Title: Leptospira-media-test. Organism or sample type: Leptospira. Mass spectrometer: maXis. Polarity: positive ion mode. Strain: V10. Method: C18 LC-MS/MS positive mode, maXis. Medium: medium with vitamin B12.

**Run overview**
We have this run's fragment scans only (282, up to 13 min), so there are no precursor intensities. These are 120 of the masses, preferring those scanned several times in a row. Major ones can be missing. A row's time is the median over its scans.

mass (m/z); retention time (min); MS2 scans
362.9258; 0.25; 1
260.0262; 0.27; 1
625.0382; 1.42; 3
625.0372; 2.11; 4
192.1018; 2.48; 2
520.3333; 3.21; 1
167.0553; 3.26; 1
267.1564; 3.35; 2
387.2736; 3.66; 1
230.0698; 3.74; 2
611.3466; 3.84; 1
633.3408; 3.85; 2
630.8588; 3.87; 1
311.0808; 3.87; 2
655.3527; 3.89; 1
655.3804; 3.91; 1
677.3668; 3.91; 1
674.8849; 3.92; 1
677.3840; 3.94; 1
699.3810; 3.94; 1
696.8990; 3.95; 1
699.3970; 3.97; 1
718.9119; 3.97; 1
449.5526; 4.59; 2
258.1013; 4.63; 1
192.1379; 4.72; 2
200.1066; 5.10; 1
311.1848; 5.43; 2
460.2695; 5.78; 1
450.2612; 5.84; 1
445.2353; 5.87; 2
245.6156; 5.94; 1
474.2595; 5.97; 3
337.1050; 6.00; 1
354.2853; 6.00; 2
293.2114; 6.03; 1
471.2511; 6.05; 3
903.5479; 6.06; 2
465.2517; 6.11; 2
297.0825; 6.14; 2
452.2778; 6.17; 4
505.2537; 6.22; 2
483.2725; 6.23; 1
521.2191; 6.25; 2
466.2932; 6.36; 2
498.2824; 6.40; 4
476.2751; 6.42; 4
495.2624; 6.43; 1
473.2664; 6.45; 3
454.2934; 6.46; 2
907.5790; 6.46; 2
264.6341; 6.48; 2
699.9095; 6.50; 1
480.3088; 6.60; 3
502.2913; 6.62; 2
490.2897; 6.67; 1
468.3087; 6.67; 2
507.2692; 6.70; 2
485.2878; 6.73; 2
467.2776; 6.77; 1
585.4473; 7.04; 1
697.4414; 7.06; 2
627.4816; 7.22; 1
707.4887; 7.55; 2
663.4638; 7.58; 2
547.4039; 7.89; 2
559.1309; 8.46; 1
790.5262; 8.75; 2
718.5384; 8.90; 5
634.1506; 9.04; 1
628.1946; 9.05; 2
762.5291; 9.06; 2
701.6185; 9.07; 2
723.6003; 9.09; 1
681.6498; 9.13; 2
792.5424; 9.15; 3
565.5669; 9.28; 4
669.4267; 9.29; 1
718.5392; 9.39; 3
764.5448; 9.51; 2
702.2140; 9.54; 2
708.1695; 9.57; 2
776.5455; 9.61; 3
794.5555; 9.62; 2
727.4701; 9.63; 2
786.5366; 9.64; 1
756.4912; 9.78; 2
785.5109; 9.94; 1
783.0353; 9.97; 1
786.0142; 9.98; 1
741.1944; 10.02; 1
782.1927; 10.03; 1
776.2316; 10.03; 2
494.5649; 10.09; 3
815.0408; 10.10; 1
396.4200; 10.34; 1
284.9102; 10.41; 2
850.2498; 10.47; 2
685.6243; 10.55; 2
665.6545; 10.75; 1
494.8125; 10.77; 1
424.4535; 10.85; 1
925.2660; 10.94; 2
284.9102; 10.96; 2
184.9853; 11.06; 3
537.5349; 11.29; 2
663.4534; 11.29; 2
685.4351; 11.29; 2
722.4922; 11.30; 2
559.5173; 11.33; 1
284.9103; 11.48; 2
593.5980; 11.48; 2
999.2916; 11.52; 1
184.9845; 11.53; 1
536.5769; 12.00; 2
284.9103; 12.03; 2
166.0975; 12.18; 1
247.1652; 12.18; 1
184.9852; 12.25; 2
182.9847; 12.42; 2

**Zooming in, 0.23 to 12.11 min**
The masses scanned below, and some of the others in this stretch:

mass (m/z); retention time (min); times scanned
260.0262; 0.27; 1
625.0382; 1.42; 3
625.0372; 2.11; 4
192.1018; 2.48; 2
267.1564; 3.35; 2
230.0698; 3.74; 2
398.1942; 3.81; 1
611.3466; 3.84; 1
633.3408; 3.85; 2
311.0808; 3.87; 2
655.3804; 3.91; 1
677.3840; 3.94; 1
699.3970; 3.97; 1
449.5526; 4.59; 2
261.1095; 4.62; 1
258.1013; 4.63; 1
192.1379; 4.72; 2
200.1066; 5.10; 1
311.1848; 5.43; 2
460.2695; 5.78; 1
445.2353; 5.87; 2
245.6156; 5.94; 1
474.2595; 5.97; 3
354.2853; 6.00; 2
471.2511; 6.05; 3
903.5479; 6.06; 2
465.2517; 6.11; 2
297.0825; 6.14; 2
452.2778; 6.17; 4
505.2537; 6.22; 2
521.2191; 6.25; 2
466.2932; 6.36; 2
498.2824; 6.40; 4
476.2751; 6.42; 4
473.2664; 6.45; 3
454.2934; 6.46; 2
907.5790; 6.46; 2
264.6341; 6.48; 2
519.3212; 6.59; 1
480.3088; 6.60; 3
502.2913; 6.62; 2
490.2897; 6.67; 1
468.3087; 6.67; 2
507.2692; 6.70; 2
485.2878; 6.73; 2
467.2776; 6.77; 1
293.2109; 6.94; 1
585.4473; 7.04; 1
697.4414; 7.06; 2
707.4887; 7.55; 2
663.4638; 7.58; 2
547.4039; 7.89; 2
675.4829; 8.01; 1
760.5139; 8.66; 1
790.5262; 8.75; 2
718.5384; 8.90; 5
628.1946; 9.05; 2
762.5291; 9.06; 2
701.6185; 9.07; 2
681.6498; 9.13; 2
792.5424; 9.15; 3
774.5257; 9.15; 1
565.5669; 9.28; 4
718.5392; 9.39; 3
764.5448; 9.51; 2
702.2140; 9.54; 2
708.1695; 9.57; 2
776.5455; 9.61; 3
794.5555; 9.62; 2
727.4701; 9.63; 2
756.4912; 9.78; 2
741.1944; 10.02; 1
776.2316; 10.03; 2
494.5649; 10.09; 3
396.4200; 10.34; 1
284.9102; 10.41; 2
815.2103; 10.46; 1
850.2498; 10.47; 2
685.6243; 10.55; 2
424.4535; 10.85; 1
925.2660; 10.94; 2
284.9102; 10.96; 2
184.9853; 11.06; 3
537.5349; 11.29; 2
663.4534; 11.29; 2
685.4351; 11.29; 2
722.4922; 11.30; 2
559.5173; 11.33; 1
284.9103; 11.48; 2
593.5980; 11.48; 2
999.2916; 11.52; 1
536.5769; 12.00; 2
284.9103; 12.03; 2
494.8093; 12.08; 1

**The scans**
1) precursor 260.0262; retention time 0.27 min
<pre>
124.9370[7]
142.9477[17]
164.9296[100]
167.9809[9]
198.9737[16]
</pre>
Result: Reads as inorganic or metal-containing ion.

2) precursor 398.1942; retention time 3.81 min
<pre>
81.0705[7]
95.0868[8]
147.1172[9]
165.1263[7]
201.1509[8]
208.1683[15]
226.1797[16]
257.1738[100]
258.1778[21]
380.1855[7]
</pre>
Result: Best ion formula, uncertain: C16H33NO8P+.
Fragment ions: 81.0705 = C6H9+; 147.1172 = C11H15+; 165.1263 = C11H17O+; 208.1683 = C13H22NO+; 226.1797 = C13H24NO2+; 257.1738 = C14H25O4+

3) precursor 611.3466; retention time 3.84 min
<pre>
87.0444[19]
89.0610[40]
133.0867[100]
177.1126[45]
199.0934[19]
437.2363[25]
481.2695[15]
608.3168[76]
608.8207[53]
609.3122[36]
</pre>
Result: Low-mass fragments fit 133.0867 C6H13O3+, 87.0444 C4H7O2+. Commonly read as 133.0867 (polyethylene glycol unit), though other structures fit.

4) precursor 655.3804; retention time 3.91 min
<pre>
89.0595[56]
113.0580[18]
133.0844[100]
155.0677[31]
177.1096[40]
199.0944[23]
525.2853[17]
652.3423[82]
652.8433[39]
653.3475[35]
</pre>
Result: Low-mass fragments fit 89.0595 C4H9O2+. Commonly read as 89.0595 (polyethylene glycol unit), though other structures fit.

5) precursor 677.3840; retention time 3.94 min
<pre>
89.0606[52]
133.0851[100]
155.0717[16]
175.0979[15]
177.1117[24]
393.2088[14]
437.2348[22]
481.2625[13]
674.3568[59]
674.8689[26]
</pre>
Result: Low-mass fragments fit 89.0606 C4H9O2+. Commonly read as 89.0606 (polyethylene glycol unit), though other structures fit.

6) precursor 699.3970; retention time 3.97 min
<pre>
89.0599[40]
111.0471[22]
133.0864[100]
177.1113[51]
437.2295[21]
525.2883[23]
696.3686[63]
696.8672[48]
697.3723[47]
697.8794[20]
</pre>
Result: Low-mass fragments fit 133.0864 C6H13O3+, 89.0599 C4H9O2+. Commonly read as 133.0864 (polyethylene glycol unit), 89.0599 (polyethylene glycol unit), though other structures fit.

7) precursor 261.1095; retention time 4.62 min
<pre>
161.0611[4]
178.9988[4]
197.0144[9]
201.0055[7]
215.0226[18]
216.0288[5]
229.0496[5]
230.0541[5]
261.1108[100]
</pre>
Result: The ion is C13H18NaO4+. Another ion of the same compound would help confirm this.

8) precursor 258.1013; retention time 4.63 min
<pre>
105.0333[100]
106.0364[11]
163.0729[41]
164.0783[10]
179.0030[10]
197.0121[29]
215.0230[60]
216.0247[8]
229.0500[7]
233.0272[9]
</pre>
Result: Reads as calcium adduct ion (CaC10H20NO4+).

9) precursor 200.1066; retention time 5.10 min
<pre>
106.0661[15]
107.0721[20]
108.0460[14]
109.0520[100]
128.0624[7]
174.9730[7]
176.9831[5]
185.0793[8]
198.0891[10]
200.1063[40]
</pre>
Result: C13H14NO+; most likely C13H13NO as [M+H]+. No structure assigned. This scan alone may not settle the call.
Fragment ions: 107.0721 = C7H9N+•; 109.0520 = C6H7NO+•; 200.1063 = C13H14NO+ (precursor)
Ranked candidates for C13H13NO [M+H]+: 4-(2-methylanilino)phenol, Cc1ccccc1Nc1ccc(O)cc1 (19%); other (81%)

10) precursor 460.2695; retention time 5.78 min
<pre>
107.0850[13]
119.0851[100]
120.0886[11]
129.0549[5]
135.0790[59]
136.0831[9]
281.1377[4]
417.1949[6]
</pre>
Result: Low-mass fragments fit 129.0549 C6H9O3+, 119.0851 C9H11+, 107.0850 C8H11+.

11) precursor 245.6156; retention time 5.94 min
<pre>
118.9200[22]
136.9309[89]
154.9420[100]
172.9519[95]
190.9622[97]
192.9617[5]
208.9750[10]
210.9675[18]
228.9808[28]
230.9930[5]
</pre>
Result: Reads as inorganic or metal-containing ion.

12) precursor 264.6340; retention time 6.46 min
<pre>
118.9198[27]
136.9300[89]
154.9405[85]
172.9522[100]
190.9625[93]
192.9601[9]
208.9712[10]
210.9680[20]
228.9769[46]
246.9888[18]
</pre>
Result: Reads as inorganic or metal-containing ion.

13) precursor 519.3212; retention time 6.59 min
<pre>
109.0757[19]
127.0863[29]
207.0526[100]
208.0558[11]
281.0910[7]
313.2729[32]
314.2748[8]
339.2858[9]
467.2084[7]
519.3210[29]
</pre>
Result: Low-mass fragments fit 109.0757 C6H9N2+. Tentative formulas, best first: C24H47N4O6S+ 0.13.

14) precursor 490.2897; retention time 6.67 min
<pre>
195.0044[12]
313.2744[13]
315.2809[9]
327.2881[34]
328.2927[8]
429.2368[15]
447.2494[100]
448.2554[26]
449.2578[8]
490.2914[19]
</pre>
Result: A weak lead: LPE 17:0, C22H46NO7P, [M+Na]+.
Fragment ions: 313.2744 = C19H37O3+; 327.2881 = C20H39O3+; 429.2368 = C20H39NaO6P+ (loss of C2H7NO); 447.2494 = C20H41NaO7P+ (loss of C2H5N); 490.2914 = C22H46NNaO7P+ (precursor)

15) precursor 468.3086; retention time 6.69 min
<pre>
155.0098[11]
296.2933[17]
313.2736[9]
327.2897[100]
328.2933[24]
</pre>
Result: Comes out with scan 14, and the two masses fit one molecule, C22H46NO7P, as [M+Na]+ there and [M+H]+ here. Level 3: LPE 17:0 | C22H46NO7P | [M+H]+.
Fragment ions: 155.0098 = C3H8O5P+; 296.2933 = C19H38NO+; 313.2736 = C19H37O3+; 327.2897 = C20H39O3+

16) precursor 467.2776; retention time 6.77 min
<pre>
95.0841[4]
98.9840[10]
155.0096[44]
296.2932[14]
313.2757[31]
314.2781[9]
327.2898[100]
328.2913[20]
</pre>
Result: The ion is C22H44O8P+. This scan alone may not settle the call.
Fragment ions: 98.9840 = H4O4P+; 155.0096 = C3H8O5P+; 327.2898 = C20H39O3+

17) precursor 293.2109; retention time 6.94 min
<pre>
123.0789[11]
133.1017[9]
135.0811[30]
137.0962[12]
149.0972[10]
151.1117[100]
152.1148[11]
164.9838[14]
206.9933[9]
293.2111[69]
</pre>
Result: Tentative formulas, best first: C18H29O3+ 0.92. If C18H29O3+: fragment formulas: 151.1117 C10H15O+, 137.0962 C9H13O+, 135.0811 C9H11O+, 133.1017 C10H13+.

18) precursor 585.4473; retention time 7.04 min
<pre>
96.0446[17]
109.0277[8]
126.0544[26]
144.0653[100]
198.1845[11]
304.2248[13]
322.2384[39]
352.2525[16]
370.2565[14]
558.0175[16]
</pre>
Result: Low-mass fragments fit 144.0653 C6H10NO3+, 96.0446 C5H6NO+.

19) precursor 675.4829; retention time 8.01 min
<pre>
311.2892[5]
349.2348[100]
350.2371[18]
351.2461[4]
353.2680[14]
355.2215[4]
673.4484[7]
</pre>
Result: Best ion formula, uncertain: C38H68NaO8+.

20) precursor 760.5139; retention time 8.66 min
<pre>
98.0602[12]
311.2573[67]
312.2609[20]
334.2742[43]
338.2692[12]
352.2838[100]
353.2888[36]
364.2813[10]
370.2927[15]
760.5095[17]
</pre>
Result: Tentatively CCCCCCC=CCCCCCCCC(=O)OCC(O)COP(=O)(O)OCC(NC(=O)CCCCCCCC=CCCCCCCCC)C(=O)O or a related isomer (C40H74NO10P, [M+H]+). Likely class: Glycerophospholipids.
Fragment ions: 98.0602 = C5H8NO+; 311.2573 = C19H35O3+; 334.2742 = C21H36NO2+; 338.2692 = C20H36NO3+; 352.2838 = C21H38NO3+; 370.2927 = C21H40NO4+; 760.5095 = C40H75NO10P+ (precursor)

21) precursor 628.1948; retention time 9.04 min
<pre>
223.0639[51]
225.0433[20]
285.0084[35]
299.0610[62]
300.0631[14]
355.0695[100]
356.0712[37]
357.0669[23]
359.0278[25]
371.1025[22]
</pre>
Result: Reads as siloxane background ion.

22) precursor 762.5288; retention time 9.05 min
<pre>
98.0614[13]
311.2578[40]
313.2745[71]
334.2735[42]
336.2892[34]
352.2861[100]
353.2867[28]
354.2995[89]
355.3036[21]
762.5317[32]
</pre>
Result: Tentatively CCCCCCCCC=CCCCCCCCC(=O)NC(COP(=O)(O)OCC(O)COC(=O)CCCCCCCCCCCCCCC)C(=O)O or a related isomer (C40H76NO10P, [M+H]+).
Fragment ions: 311.2578 = C19H35O3+; 313.2745 = C19H37O3+; 334.2735 = C21H36NO2+; 336.2892 = C21H38NO2+; 352.2861 = C21H38NO3+; 354.2995 = C21H40NO3+; 762.5317 = C40H77NO10P+ (precursor)

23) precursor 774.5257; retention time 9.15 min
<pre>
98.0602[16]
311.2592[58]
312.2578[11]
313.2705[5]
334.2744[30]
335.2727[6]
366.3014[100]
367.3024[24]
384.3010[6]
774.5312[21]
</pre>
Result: Likely CCCCCCC=CCCCCCCCC(=O)OCC(O)COP(=O)(O)OCC(NC(=O)CCCCCCCC=CCCCCCCCCC)C(=O)O or a close isomer (C41H76NO10P, [M+H]+).
Fragment ions: 98.0602 = C5H8NO+; 311.2592 = C19H35O3+; 334.2744 = C21H36NO2+; 335.2727 = C25H35+; 366.3014 = C22H40NO3+; 774.5312 = C41H77NO10P+ (precursor)

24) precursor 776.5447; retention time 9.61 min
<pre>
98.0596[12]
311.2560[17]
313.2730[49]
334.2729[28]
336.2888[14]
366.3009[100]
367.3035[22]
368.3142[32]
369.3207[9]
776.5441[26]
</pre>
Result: Tentatively CCCCCCCCCC=CCCCCCCCC(=O)NC(COP(=O)(O)OCC(O)COC(=O)CCCCCCCCCCCCCCC)C(=O)O or a related isomer (C41H78NO10P, [M+H]+). Likely class: Glycerophospholipids.
Fragment ions: 98.0596 = C5H8NO+; 311.2560 = C19H35O3+; 313.2730 = C19H37O3+; 334.2729 = C21H36NO2+; 336.2888 = C21H38NO2+; 366.3009 = C22H40NO3+; 368.3142 = C22H42NO3+; 776.5441 = C41H79NO10P+ (precursor)

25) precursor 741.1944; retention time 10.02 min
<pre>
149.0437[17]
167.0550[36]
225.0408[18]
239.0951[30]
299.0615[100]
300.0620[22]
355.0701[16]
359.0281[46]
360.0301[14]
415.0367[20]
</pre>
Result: Reads as siloxane background ion.

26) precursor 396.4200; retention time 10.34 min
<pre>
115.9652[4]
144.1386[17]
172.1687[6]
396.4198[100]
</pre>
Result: C26H54NO+; most likely C26H53NO as [M+H]+. No structure assigned.
Fragment ions: 144.1386 = C8H18NO+; 172.1687 = C10H22NO+; 396.4198 = C26H54NO+ (precursor)
Ranked candidates for C26H53NO [M+H]+: N-octadecyloctanamide, CCCCCCCCCCCCCCCCCCNC(=O)CCCCCCC (18%); CCCCCCCCCCCCCCCCCCNC(=O)C(CCC)CCC (in silico) (3%); other (79%)

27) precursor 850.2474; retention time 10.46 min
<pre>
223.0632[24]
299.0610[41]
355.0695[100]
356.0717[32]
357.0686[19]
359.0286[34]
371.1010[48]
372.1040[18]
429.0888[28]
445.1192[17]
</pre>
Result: Reads as siloxane background ion.

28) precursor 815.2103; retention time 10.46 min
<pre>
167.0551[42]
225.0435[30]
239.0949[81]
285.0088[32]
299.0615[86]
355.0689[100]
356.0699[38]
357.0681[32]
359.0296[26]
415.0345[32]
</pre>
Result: Reads as siloxane background ion.

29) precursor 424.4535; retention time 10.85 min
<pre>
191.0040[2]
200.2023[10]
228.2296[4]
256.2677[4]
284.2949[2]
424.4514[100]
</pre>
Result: C28H58NO+; most likely C28H57NO as [M+H]+. No structure assigned.

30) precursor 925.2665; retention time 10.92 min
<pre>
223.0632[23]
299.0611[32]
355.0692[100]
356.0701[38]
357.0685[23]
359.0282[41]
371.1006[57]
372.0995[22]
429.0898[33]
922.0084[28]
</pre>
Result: Reads as siloxane background ion.

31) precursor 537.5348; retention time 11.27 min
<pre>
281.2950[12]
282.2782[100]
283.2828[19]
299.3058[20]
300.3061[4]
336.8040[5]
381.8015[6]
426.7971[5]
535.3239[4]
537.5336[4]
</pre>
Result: Tentatively N-[2-(hexadecanoylamino)ethyl]hexadecanamide, CCCCCCCCCCCCCCCC(=O)NCCNC(=O)CCCCCCCCCCCCCCC or a related isomer (C34H68N2O2, [M+H]+). Likely class: Fatty Acyls.
Fragment ions: 281.2950 = C18H37N2+; 282.2782 = C18H36NO+; 299.3058 = C18H39N2O+; 537.5336 = C34H69N2O2+ (precursor)

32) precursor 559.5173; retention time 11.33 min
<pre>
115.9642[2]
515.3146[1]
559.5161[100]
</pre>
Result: Comes out with scan 31, and the two masses fit one molecule, C34H68N2O2, as [M+H]+ there and [M+Na]+ here. That would make the ion C34H68N2NaO2+.

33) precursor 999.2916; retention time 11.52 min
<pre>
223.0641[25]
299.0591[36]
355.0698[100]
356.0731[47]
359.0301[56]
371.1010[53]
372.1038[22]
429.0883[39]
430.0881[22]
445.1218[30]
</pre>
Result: Reads as siloxane background ion.

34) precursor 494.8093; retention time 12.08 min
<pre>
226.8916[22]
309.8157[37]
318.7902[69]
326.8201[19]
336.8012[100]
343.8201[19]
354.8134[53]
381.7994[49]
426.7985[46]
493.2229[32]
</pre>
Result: Reads as inorganic or metal-containing ion.

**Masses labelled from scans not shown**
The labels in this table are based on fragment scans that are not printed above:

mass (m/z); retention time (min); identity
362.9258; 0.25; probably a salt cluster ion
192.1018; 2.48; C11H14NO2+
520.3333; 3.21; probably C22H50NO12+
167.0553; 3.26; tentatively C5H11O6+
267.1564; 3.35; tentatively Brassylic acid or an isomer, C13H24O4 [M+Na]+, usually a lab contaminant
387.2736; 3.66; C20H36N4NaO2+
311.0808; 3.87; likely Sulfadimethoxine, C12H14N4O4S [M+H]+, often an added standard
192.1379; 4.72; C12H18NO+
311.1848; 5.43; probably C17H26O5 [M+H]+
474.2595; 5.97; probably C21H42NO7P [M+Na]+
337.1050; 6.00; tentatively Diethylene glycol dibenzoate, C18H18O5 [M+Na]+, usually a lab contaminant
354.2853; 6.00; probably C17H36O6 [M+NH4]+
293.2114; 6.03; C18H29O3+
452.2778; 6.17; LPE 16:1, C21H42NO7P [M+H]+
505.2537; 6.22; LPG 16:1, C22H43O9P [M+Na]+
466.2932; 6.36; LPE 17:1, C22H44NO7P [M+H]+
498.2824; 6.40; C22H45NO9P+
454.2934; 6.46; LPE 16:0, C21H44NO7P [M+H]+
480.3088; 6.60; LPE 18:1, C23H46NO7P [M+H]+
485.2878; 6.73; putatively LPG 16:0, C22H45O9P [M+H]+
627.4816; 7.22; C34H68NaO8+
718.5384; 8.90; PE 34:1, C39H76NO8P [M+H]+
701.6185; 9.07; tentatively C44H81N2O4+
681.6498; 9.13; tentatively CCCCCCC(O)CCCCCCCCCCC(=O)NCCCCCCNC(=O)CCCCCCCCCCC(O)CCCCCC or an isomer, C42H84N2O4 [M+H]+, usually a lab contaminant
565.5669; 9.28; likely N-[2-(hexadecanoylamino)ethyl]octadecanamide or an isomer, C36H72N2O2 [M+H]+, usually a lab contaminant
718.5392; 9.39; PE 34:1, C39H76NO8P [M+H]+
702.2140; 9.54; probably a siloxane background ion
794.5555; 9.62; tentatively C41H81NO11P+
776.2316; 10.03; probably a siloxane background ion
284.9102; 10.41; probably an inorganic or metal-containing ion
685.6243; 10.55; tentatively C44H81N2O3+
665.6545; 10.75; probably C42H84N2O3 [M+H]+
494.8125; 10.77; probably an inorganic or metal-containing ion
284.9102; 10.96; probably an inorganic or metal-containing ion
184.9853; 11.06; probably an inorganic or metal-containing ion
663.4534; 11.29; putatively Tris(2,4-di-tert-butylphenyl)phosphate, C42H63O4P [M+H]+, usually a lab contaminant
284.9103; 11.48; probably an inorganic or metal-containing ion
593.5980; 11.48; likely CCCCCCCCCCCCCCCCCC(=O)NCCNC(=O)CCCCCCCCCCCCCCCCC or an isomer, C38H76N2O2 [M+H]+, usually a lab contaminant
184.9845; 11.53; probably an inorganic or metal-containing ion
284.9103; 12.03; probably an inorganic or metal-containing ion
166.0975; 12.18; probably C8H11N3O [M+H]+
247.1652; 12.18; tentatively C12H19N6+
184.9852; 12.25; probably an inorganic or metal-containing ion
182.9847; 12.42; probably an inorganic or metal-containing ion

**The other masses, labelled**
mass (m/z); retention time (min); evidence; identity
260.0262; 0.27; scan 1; probably an inorganic or metal-containing ion
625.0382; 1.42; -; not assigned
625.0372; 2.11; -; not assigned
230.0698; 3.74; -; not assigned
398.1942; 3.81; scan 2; tentatively C16H33NO8P+
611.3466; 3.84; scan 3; not assigned
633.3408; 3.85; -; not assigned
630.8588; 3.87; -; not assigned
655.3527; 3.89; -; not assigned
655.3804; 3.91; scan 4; not assigned
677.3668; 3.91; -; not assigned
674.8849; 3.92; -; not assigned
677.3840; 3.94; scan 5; not assigned
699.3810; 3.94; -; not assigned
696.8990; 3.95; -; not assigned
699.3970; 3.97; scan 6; not assigned
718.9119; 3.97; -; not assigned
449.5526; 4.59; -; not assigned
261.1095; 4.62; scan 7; probably C13H18NaO4+
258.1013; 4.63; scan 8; probably a calcium adduct ion
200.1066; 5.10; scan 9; probably C13H13NO [M+H]+
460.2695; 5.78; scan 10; not assigned
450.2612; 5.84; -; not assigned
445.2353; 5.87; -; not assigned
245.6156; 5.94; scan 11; probably an inorganic or metal-containing ion
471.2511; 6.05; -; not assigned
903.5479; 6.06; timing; probably [2M+H]+ of the molecule that gives 474.2595 (C21H42NO7P)
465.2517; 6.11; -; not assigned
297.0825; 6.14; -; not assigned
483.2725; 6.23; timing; probably [M+H]+ of the molecule that gives 505.2537 (LPG 16:1)
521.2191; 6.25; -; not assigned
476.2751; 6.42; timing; probably [M+Na]+ of the molecule that gives 454.2934 (LPE 16:0)
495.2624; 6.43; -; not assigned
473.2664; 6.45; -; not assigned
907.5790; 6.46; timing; probably [2M+H]+ of the molecule that gives 454.2934 (LPE 16:0)
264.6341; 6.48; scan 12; probably an inorganic or metal-containing ion
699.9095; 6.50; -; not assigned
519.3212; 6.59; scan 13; not assigned
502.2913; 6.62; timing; probably [M+Na]+ of the molecule that gives 480.3088 (LPE 18:1)
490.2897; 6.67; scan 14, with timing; probably [M+Na]+ of the molecule that gives 468.3087 (LPE 17:0)
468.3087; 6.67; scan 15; LPE 17:0, C22H46NO7P [M+H]+
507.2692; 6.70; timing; probably [M+Na]+ of the molecule that gives 485.2878 (putatively LPG 16:0)
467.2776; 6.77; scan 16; probably C22H44O8P+
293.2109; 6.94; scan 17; not assigned
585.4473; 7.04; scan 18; not assigned
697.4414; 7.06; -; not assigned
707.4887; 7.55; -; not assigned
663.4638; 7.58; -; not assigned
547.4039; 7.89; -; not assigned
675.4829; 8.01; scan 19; tentatively C38H68NaO8+
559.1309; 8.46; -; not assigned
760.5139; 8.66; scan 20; tentatively CCCCCCC=CCCCCCCCC(=O)OCC(O)COP(=O)(O)OCC(NC(=O)CCCCCCCC=CCCCCCCCC)C(=O)O or an isomer, C40H74NO10P [M+H]+
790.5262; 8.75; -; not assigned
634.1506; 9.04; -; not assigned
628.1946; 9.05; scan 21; probably a siloxane background ion
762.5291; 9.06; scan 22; tentatively CCCCCCCCC=CCCCCCCCC(=O)NC(COP(=O)(O)OCC(O)COC(=O)CCCCCCCCCCCCCCC)C(=O)O or an isomer, C40H76NO10P [M+H]+
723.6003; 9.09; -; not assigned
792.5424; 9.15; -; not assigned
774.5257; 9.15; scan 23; likely CCCCCCC=CCCCCCCCC(=O)OCC(O)COP(=O)(O)OCC(NC(=O)CCCCCCCC=CCCCCCCCCC)C(=O)O or an isomer, C41H76NO10P [M+H]+
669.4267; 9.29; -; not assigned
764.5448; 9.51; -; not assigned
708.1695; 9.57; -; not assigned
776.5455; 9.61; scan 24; tentatively CCCCCCCCCC=CCCCCCCCC(=O)NC(COP(=O)(O)OCC(O)COC(=O)CCCCCCCCCCCCCCC)C(=O)O or an isomer, C41H78NO10P [M+H]+
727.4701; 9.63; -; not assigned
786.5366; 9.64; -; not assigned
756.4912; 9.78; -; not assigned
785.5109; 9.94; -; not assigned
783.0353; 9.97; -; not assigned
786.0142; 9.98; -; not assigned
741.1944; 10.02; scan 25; probably a siloxane background ion
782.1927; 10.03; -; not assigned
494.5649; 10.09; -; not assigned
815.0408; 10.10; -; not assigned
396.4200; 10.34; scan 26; probably C26H53NO [M+H]+
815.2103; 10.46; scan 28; probably a siloxane background ion
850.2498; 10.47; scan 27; probably a siloxane background ion
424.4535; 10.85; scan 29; probably C28H57NO [M+H]+
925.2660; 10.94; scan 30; probably a siloxane background ion
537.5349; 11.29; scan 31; tentatively N-[2-(hexadecanoylamino)ethyl]hexadecanamide or an isomer, C34H68N2O2 [M+H]+, usually a lab contaminant
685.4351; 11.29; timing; probably [M+Na]+ of the molecule that gives 663.4534 (putatively Tris(2,4-di-tert-butylphenyl)phosphate), usually a lab contaminant
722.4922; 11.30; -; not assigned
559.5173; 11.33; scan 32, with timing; probably [M+Na]+ of the molecule that gives 537.5349 (tentatively N-[2-(hexadecanoylamino)ethyl]hexadecanamide or an isomer), usually a lab contaminant
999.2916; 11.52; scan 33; probably a siloxane background ion
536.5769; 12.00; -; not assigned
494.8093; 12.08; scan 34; probably an inorganic or metal-containing ion

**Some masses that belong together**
- At 5.97 min, 2 masses probably come from one molecule, C21H42NO7P: 474.2595 [M+Na]+ and 903.5479 [2M+H]+.
- At 6.22 min, 2 masses probably come from one molecule, LPG 16:1 (C22H43O9P): 505.2537 [M+Na]+ and 483.2725 [M+H]+.
- At 6.46 min, 3 masses probably come from one molecule, LPE 16:0 (C21H44NO7P): 454.2934 [M+H]+, 476.2751 [M+Na]+ and 907.5790 [2M+H]+.
- At 6.60 min, 2 masses probably come from one molecule, LPE 18:1 (C23H46NO7P): 480.3088 [M+H]+ and 502.2913 [M+Na]+.
- At 6.67 min, 2 masses probably come from one molecule, LPE 17:0 (C22H46NO7P): 468.3087 [M+H]+ and 490.2897 [M+Na]+.
- At 6.73 min, 2 masses probably come from one molecule, putatively LPG 16:0 (C22H45O9P): 485.2878 [M+H]+ and 507.2692 [M+Na]+.
- At 11.29 min, 2 masses probably come from one molecule, tentatively N-[2-(hexadecanoylamino)ethyl]hexadecanamide or an isomer (C34H68N2O2), usually a lab contaminant: 537.5349 [M+H]+ and 559.5173 [M+Na]+.
- At 11.29 min, 2 masses probably come from one molecule, putatively Tris(2,4-di-tert-butylphenyl)phosphate (C42H63O4P), usually a lab contaminant: 663.4534 [M+H]+ and 685.4351 [M+Na]+.